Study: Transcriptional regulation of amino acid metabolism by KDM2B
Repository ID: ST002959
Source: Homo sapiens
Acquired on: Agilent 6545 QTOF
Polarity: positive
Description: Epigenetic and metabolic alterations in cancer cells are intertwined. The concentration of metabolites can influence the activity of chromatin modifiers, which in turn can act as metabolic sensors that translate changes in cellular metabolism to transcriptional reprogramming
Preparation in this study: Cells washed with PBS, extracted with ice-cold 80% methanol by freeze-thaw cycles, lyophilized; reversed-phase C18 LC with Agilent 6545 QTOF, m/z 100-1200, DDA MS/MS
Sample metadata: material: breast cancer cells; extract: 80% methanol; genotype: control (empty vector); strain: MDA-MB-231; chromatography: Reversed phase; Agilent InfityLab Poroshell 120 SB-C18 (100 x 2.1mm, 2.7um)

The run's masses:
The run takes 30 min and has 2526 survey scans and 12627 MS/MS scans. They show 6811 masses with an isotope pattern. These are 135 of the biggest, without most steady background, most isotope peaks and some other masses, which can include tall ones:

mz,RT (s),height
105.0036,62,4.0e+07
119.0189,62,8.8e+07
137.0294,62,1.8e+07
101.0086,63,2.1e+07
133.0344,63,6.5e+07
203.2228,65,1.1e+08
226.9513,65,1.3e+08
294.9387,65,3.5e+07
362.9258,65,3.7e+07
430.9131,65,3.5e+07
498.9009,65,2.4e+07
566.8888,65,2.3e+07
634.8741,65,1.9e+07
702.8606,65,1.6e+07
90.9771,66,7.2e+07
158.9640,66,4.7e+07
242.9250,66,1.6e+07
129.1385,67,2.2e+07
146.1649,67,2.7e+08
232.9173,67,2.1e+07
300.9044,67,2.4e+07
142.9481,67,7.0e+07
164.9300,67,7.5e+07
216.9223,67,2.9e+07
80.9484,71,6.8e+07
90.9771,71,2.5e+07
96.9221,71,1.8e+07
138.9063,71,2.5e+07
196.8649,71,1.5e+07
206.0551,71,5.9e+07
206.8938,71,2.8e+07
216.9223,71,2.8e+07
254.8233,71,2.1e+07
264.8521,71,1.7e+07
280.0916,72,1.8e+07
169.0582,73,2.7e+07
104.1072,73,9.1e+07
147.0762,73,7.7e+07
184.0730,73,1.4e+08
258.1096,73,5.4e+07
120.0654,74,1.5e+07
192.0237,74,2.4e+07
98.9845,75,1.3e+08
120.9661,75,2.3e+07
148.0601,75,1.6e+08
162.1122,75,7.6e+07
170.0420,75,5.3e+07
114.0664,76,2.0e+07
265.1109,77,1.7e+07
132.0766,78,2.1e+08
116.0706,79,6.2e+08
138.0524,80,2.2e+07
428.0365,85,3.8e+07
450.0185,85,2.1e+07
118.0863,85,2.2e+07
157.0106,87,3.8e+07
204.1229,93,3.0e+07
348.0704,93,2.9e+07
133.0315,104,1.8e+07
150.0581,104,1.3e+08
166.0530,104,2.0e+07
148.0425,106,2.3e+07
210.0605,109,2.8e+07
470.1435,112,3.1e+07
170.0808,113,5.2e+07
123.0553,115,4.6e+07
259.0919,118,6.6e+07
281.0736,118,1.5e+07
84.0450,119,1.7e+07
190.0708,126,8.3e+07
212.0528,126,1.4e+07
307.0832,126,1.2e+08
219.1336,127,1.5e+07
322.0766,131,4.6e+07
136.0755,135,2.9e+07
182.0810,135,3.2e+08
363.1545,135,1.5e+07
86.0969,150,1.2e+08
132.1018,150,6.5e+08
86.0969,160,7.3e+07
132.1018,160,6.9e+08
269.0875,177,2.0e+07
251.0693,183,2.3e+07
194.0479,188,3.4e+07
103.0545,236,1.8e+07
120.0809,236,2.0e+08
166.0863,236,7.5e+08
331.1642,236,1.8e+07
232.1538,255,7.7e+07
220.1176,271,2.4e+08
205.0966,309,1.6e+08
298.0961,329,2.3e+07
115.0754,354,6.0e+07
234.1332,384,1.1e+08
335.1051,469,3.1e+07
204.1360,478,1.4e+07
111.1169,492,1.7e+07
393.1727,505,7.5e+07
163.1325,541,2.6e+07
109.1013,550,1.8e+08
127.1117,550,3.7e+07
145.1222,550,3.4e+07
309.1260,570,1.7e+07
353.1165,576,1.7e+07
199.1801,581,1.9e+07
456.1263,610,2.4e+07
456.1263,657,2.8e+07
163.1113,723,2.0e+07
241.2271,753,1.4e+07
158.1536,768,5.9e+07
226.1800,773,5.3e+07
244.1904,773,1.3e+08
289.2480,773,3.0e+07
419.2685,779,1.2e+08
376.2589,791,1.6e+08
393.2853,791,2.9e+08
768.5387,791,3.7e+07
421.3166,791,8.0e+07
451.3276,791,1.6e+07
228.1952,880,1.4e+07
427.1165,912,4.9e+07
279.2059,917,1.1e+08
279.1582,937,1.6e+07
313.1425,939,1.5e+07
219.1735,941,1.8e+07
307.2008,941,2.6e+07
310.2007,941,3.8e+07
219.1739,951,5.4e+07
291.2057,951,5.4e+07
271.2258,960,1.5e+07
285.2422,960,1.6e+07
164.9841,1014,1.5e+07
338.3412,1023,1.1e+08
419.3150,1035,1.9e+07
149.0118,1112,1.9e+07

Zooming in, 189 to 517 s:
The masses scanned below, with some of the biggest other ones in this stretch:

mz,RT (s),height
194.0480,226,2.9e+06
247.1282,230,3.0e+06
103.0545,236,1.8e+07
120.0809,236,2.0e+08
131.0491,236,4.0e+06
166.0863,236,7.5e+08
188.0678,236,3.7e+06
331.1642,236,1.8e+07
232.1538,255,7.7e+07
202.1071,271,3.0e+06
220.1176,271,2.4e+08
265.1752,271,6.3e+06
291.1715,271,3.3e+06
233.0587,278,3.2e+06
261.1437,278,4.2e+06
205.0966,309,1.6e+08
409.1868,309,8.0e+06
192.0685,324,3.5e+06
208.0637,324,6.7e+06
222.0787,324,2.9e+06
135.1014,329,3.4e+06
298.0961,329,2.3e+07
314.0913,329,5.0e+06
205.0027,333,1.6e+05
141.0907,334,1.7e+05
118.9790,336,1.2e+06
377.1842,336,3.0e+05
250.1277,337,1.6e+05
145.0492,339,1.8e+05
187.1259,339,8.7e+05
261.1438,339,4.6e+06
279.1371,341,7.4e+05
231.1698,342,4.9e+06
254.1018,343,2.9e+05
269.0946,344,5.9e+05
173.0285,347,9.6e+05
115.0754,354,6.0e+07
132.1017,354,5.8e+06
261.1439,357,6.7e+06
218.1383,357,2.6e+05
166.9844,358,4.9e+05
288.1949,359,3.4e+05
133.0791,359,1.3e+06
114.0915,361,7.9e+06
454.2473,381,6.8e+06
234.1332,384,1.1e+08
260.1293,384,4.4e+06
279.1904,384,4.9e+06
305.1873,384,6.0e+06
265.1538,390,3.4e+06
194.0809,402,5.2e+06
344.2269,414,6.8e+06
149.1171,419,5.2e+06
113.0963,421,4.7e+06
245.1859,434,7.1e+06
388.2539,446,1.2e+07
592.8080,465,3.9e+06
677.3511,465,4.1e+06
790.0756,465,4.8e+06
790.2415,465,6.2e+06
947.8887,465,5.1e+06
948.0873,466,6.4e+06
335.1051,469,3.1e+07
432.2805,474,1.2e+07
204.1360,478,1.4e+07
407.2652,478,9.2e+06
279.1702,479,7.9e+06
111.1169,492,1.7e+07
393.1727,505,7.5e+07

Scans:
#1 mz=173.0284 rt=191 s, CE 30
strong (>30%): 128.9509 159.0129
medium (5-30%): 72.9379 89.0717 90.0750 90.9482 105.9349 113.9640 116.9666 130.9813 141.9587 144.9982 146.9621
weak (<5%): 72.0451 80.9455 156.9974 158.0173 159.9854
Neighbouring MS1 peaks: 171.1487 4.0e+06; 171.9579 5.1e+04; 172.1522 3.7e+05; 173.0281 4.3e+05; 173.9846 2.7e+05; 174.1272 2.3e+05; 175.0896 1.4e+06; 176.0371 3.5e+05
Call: Reads as inorganic or metal-containing ion. (p = 0.80)

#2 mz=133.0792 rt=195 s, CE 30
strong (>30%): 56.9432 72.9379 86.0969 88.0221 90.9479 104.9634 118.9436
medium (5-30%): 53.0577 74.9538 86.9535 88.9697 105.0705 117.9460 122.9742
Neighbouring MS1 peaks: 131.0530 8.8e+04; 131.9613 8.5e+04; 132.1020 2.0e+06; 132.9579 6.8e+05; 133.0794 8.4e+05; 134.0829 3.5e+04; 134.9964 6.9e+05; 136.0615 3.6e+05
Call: Tentative composition C5H13N2S+. Some main peaks are unassigned, so the spectrum may be mixed.

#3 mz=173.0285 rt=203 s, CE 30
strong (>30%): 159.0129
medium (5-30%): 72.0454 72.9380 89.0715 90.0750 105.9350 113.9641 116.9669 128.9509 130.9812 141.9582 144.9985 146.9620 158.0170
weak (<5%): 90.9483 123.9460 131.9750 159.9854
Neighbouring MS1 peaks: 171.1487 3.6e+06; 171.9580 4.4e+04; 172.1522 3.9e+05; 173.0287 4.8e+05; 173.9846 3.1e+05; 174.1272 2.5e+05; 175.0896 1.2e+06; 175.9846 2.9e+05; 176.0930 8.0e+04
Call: Reads as inorganic or metal-containing ion. (p = 0.80)

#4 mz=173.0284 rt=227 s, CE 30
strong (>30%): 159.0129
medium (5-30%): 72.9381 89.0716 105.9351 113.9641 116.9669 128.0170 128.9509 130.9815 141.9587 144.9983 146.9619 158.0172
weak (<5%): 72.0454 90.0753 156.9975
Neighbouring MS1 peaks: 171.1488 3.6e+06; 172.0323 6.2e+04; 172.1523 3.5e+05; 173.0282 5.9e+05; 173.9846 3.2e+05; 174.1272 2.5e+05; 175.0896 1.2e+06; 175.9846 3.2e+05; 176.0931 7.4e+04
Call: Reads as inorganic or metal-containing ion. (p = 0.80)

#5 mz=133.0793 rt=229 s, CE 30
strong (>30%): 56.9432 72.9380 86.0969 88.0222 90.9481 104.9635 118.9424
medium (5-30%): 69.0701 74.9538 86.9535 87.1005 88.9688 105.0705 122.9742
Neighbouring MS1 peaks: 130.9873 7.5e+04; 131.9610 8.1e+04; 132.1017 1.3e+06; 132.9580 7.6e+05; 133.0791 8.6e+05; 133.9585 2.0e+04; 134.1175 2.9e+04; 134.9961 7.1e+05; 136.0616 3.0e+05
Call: Tentative composition C5H13N2S+. Some main peaks are unassigned, so the spectrum may be mixed.

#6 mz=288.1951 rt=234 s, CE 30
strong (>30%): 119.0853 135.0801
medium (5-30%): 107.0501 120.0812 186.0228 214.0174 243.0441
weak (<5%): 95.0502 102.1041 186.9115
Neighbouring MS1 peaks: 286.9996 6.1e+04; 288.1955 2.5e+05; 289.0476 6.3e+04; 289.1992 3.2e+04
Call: Tentative composition C18H26NO2+. (p = 0.84).
Assigned peaks: m/z 95.0502 C6H7O+ | m/z 107.0501 C7H7O+ | m/z 119.0853 C9H11+ | m/z 135.0801 C9H11O+

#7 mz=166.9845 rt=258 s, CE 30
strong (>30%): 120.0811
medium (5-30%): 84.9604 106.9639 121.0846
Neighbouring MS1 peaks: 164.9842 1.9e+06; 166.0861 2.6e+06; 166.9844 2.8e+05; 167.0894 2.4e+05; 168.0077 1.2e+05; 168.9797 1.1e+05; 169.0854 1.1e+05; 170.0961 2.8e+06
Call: Reads as inorganic or metal-containing ion. (p = 0.80)

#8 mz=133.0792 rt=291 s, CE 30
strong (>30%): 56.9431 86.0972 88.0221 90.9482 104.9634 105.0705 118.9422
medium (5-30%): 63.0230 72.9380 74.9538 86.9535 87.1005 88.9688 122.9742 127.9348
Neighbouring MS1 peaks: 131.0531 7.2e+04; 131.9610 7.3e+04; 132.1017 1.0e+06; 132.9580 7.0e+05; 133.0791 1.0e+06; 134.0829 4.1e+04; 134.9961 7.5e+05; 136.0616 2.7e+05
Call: Tentative composition C5H13N2S+. Some main peaks are unassigned, so the spectrum may be mixed.

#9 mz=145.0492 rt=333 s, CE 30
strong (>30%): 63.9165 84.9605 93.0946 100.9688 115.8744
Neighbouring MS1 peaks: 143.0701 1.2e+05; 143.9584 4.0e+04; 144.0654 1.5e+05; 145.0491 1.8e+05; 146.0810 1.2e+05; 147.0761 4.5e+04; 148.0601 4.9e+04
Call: Tentative composition C6H9O4+. Some main peaks are unassigned, so the spectrum may be mixed.

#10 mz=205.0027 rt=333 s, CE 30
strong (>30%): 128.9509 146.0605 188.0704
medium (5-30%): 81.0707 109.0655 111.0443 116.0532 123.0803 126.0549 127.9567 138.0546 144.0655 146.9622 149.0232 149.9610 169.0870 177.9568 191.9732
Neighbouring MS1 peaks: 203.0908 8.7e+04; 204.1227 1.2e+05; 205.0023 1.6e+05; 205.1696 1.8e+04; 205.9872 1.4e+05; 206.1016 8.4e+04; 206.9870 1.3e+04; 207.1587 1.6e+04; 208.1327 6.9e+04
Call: Probably not a sample metabolite as such: iron adduct ion, FeC5H11NO4+. (p = 0.95)

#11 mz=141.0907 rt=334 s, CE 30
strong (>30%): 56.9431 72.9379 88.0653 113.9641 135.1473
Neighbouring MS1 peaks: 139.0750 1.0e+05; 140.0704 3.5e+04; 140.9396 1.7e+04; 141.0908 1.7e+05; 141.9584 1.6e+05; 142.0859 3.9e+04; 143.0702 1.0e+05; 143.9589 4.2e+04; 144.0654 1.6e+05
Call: Ion formula C8H13O2+; adduct and structure open. Some main peaks are unassigned, so the spectrum may be mixed.

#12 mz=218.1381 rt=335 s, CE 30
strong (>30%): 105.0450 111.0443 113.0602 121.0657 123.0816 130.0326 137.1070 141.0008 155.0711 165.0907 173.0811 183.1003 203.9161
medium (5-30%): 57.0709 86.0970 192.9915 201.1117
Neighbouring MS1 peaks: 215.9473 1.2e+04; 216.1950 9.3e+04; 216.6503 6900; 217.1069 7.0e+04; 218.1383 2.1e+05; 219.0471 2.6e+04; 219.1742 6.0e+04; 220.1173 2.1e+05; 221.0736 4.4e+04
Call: Ion formula C10H20NO4+; adduct and structure open. A better scan would help confirm this. (p = 0.98).
Assigned peaks: m/z 57.0709 C4H9+ | m/z 111.0443 C6H7O2+ | m/z 113.0602 C6H9O2+ | m/z 121.0657 C8H9O+ | m/z 123.0816 C8H11O+ | m/z 155.0711 C8H11O3+ | m/z 165.0907 C10H13O2+ | m/z 173.0811 C8H13O4+

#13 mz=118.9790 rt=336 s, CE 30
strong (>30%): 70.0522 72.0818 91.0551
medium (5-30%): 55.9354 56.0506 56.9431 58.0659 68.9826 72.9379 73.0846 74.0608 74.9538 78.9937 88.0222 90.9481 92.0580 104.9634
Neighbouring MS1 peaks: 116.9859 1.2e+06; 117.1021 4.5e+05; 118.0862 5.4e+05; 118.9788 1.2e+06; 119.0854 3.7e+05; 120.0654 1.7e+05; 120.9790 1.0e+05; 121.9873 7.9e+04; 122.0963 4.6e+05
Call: Reads as inorganic or metal-containing ion. A better scan would help confirm this. (p = 0.78)

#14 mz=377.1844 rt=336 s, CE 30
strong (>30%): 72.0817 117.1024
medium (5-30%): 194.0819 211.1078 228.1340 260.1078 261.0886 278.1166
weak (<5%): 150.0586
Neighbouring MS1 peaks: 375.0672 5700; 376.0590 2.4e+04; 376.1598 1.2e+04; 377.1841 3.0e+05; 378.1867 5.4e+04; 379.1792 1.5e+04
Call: [M+H]+ of C15H28N4O5S; a weak lead is Val-Gln-Met, CSCCC(NC(=O)C(CCC(N)=O)NC(=O)C(N)C(C)C)C(=O)O or something close to it. (p = 0.53).
Assigned peaks: m/z 72.0817 C4H10N+ | m/z 117.1024 C5H13N2O+ | m/z 150.0586 C5H12NO2S+ | m/z 194.0819 C10H12NO3+ | m/z 211.1078 C10H15N2O3+ | m/z 260.1078 C10H18N3O3S+

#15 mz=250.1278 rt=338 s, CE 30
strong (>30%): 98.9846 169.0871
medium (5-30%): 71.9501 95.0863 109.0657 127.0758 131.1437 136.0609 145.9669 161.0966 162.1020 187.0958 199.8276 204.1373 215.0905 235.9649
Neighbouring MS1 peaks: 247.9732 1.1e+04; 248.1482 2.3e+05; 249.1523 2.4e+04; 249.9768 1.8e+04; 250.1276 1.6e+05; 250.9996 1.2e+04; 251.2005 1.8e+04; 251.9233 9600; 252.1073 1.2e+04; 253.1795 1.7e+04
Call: Likely formula C10H16O6 ([M+NH4]+, ion C10H20NO6+). (p = 0.87).
Assigned peaks: m/z 95.0863 C7H11+ | m/z 109.0657 C7H9O+ | m/z 127.0758 C7H11O2+ | m/z 131.1437 C8H19O+ | m/z 169.0871 C9H13O3+

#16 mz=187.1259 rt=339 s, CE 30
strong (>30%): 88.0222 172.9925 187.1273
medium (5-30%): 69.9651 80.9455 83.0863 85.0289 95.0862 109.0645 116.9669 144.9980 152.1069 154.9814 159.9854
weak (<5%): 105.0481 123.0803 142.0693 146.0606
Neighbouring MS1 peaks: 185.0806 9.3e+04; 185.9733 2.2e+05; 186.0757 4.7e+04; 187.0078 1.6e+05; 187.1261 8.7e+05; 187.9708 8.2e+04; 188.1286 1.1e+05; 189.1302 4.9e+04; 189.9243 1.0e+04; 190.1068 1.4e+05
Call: Likely formula C9H18N2S ([M+H]+, ion C9H19N2S+). (p = 0.71).
Assigned peaks: m/z 83.0863 C6H11+ | m/z 88.0222 C3H6NS+ | m/z 95.0862 C7H11+ | m/z 105.0481 C3H9N2S+ | m/z 142.0693 C7H12NS+ | m/z 187.1273 C9H19N2S+ precursor
Structure candidates for C9H18N2S [M+H]+, most likely first: 3-cyclohexyl-1,1-dimethylthiourea, CN(C)C(=S)NC1CCCCC1: 45% | not listed: 55%

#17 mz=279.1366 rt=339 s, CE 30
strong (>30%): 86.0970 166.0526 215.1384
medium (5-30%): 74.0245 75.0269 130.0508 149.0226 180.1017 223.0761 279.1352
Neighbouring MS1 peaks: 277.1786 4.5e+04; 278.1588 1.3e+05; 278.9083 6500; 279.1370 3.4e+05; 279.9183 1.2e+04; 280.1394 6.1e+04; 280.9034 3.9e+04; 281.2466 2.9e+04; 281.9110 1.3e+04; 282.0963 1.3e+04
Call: Small ions: 130.0508 C5H8NO3+, 86.0970 C5H12N+, 74.0245 C2H4NO2+.

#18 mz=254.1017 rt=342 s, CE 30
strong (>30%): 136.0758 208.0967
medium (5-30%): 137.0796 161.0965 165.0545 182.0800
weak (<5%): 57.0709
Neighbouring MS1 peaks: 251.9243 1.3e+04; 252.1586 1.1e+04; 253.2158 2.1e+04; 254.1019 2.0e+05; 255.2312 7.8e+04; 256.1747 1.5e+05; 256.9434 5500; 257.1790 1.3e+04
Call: [M+H]+ of C12H15NO5, probably N-Lactoyl-tyrosine (N-Lac-Tyr), CC(O)C(=O)NC(Cc1ccc(O)cc1)C(=O)O. (p = 0.88). Likely class: Carboxylic acids and derivatives.
Assigned peaks: m/z 57.0709 C4H9+ | m/z 136.0758 C8H10NO+ tyrosine immonium | m/z 161.0965 C11H13O+ | m/z 165.0545 C9H9O3+ | m/z 208.0967 C11H14NO3+
Structure candidates for C12H15NO5 [M+H]+, most likely first: N-Lactoyl-tyrosine (N-Lac-Tyr), CC(O)C(=O)NC(Cc1ccc(O)cc1)C(=O)O: 88% | not listed: 12%

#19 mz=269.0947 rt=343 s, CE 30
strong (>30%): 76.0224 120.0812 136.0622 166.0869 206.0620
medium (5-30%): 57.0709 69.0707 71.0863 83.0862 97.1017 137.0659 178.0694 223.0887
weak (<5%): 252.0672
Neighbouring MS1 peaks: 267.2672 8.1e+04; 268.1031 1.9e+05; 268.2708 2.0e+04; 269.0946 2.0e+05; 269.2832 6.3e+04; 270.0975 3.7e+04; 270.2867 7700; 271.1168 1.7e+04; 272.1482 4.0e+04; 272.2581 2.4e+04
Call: Ion formula C12H17N2O3S+; adduct and structure open. (p = 1.00). Likely class: Carboxylic acids and derivatives.
Assigned peaks: m/z 57.0709 C4H9+ | m/z 69.0707 C5H9+ | m/z 71.0863 C5H11+ | m/z 76.0224 C2H6NS+ | m/z 83.0862 C6H11+ | m/z 97.1017 C7H13+ | m/z 120.0812 C8H10N+ | m/z 166.0869 C9H12NO2+ | m/z 178.0694 C10H12NS+

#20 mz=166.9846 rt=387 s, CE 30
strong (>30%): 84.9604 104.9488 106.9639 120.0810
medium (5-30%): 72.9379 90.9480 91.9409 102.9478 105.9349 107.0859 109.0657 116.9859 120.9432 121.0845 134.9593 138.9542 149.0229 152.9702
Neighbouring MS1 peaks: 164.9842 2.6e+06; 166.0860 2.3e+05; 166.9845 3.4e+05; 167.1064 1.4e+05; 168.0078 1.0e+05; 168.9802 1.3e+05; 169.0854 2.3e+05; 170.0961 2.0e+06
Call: Reads as inorganic or metal-containing ion. (p = 0.80)

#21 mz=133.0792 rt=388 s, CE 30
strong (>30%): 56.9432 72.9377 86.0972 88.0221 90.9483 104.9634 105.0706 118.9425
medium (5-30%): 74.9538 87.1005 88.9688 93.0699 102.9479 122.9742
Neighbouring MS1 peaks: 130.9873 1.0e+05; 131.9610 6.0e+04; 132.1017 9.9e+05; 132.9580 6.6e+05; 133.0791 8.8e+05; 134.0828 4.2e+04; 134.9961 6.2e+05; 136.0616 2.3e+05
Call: Tentative composition C5H13N2S+. Some main peaks are unassigned, so the spectrum may be mixed.

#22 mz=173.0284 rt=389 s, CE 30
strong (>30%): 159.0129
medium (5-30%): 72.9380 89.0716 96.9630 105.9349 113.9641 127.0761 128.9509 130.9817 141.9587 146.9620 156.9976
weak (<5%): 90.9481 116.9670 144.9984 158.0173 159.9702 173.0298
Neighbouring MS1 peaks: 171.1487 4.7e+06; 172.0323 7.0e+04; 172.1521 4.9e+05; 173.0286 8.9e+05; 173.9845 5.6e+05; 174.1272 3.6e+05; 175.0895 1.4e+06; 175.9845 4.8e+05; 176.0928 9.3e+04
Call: Reads as inorganic or metal-containing ion. (p = 0.80)

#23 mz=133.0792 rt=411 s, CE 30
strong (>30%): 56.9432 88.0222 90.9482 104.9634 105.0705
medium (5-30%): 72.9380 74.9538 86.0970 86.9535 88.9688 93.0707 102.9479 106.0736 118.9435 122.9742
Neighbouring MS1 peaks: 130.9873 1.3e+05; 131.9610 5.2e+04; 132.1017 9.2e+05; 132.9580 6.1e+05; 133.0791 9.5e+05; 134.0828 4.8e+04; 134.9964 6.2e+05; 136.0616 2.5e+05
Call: Tentative composition C5H13N2S+. Some main peaks are unassigned, so the spectrum may be mixed.

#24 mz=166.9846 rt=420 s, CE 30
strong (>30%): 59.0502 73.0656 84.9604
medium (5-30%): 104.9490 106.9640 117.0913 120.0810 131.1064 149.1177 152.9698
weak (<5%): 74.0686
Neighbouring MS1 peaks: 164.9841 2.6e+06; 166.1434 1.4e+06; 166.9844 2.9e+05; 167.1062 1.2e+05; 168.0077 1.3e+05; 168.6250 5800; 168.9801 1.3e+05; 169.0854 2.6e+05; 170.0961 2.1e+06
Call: Reads as inorganic or metal-containing ion. A better scan would help confirm this. (p = 0.78)

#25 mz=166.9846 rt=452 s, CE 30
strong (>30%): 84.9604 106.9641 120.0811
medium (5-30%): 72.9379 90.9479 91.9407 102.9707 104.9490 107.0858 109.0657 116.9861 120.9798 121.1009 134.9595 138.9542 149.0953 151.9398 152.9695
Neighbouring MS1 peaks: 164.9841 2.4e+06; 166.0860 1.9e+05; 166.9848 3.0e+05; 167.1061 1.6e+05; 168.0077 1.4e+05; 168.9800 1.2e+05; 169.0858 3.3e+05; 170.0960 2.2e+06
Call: Reads as inorganic or metal-containing ion. (p = 0.80)

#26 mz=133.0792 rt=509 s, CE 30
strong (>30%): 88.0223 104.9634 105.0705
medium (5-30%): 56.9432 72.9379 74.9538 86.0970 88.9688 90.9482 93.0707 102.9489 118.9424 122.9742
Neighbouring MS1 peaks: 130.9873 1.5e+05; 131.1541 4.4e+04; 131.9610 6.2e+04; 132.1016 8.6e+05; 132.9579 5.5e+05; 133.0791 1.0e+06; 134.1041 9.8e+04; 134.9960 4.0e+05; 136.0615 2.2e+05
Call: Tentative composition C5H13N2S+. Some main peaks are unassigned, so the spectrum may be mixed.

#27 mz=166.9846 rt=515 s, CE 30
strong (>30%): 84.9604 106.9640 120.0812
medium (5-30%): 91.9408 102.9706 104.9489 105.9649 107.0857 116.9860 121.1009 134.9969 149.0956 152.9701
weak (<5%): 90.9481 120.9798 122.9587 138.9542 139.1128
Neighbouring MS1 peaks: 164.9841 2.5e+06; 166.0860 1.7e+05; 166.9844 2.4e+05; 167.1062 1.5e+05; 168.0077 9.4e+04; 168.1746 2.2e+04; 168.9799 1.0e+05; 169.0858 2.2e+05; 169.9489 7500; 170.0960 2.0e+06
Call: Reads as inorganic or metal-containing ion. (p = 0.80)

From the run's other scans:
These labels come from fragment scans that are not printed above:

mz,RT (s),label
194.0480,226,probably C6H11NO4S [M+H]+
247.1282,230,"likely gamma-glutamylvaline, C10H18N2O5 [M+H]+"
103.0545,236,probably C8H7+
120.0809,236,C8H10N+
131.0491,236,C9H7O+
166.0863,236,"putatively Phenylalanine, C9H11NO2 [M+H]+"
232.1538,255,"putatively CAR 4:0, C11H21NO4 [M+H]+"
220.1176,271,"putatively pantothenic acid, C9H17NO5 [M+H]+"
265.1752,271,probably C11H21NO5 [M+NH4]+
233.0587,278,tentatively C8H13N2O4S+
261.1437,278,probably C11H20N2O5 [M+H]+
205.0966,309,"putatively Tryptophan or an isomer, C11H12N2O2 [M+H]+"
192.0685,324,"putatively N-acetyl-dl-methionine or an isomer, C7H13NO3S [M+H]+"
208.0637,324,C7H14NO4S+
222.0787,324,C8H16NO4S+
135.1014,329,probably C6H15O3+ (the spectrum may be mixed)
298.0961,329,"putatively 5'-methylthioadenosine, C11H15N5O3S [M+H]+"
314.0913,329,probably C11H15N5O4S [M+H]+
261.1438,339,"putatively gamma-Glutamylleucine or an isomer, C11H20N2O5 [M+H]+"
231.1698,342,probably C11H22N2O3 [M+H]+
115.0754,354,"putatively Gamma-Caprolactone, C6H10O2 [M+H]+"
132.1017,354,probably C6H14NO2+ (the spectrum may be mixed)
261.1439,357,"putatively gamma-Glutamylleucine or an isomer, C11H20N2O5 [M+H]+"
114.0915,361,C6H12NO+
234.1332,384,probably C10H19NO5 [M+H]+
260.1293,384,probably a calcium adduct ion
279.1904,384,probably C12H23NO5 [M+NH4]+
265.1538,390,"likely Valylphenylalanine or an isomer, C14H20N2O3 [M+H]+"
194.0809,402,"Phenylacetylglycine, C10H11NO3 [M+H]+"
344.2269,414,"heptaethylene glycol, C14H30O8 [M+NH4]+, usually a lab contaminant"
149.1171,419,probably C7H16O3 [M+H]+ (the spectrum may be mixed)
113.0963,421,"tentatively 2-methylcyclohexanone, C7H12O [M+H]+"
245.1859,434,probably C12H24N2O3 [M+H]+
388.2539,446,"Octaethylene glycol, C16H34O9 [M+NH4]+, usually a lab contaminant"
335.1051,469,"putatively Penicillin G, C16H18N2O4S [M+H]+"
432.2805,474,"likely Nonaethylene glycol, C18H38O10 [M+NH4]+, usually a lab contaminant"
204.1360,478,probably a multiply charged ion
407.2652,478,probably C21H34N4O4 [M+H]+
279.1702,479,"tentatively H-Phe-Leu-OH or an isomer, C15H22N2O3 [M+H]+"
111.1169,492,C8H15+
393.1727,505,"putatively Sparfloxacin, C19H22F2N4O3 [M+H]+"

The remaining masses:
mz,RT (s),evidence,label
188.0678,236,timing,probably [M+Na]+ of the molecule that gives 166.0863 (putatively Phenylalanine)
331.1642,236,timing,probably [2M+H]+ of the molecule that gives 166.0863 (putatively Phenylalanine)
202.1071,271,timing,probably [M+H-H2O]+ of the molecule that gives 220.1176 (putatively pantothenic acid)
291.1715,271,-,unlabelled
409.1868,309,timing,probably [2M+H]+ of the molecule that gives 205.0966 (putatively Tryptophan or an isomer)
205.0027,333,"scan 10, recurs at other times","probably an iron adduct ion (perhaps background, or a peak's tail)"
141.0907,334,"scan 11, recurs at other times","probably C8H13O2+ (the spectrum may be mixed) (perhaps background, or a peak's tail)"
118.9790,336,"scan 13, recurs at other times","probably an inorganic or metal-containing ion (perhaps background, or a peak's tail)"
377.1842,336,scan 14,"tentatively Val-Gln-Met or an isomer, C15H28N4O5S [M+H]+"
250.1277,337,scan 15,probably C10H16O6 [M+NH4]+
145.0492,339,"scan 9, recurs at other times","tentatively C6H9O4+ (the spectrum may be mixed) (perhaps background, or a peak's tail)"
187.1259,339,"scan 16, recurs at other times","probably C9H18N2S [M+H]+ (perhaps background, or a peak's tail)"
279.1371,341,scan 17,unlabelled
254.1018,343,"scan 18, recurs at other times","likely N-Lactoyl-tyrosine (N-Lac-Tyr), C12H15NO5 [M+H]+ (perhaps background, or a peak's tail)"
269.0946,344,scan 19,C12H17N2O3S+
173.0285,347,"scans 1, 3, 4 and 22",probably an inorganic or metal-containing ion
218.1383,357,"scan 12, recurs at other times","probably C10H20NO4+ (perhaps background, or a peak's tail)"
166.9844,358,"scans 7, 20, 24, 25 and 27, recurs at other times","probably an inorganic or metal-containing ion (perhaps background, or a peak's tail)"
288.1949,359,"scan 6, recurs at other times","tentatively C18H26NO2+ (perhaps background, or a peak's tail)"
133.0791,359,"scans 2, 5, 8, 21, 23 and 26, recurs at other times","tentatively C5H13N2S+ (the spectrum may be mixed) (perhaps background, or a peak's tail)"
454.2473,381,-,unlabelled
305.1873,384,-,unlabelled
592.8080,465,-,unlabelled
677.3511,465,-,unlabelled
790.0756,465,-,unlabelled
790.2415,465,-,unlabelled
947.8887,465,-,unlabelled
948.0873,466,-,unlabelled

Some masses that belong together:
- At 236 s, 3 masses probably come from one molecule, putatively Phenylalanine (C9H11NO2): 166.0863 [M+H]+, 188.0678 [M+Na]+ and 331.1642 [2M+H]+.
- At 271 s, 2 masses probably come from one molecule, putatively pantothenic acid (C9H17NO5): 220.1176 [M+H]+ and 202.1071 [M+H-H2O]+.
- At 309 s, 2 masses probably come from one molecule, putatively Tryptophan or an isomer (C11H12N2O2): 205.0966 [M+H]+ and 409.1868 [2M+H]+.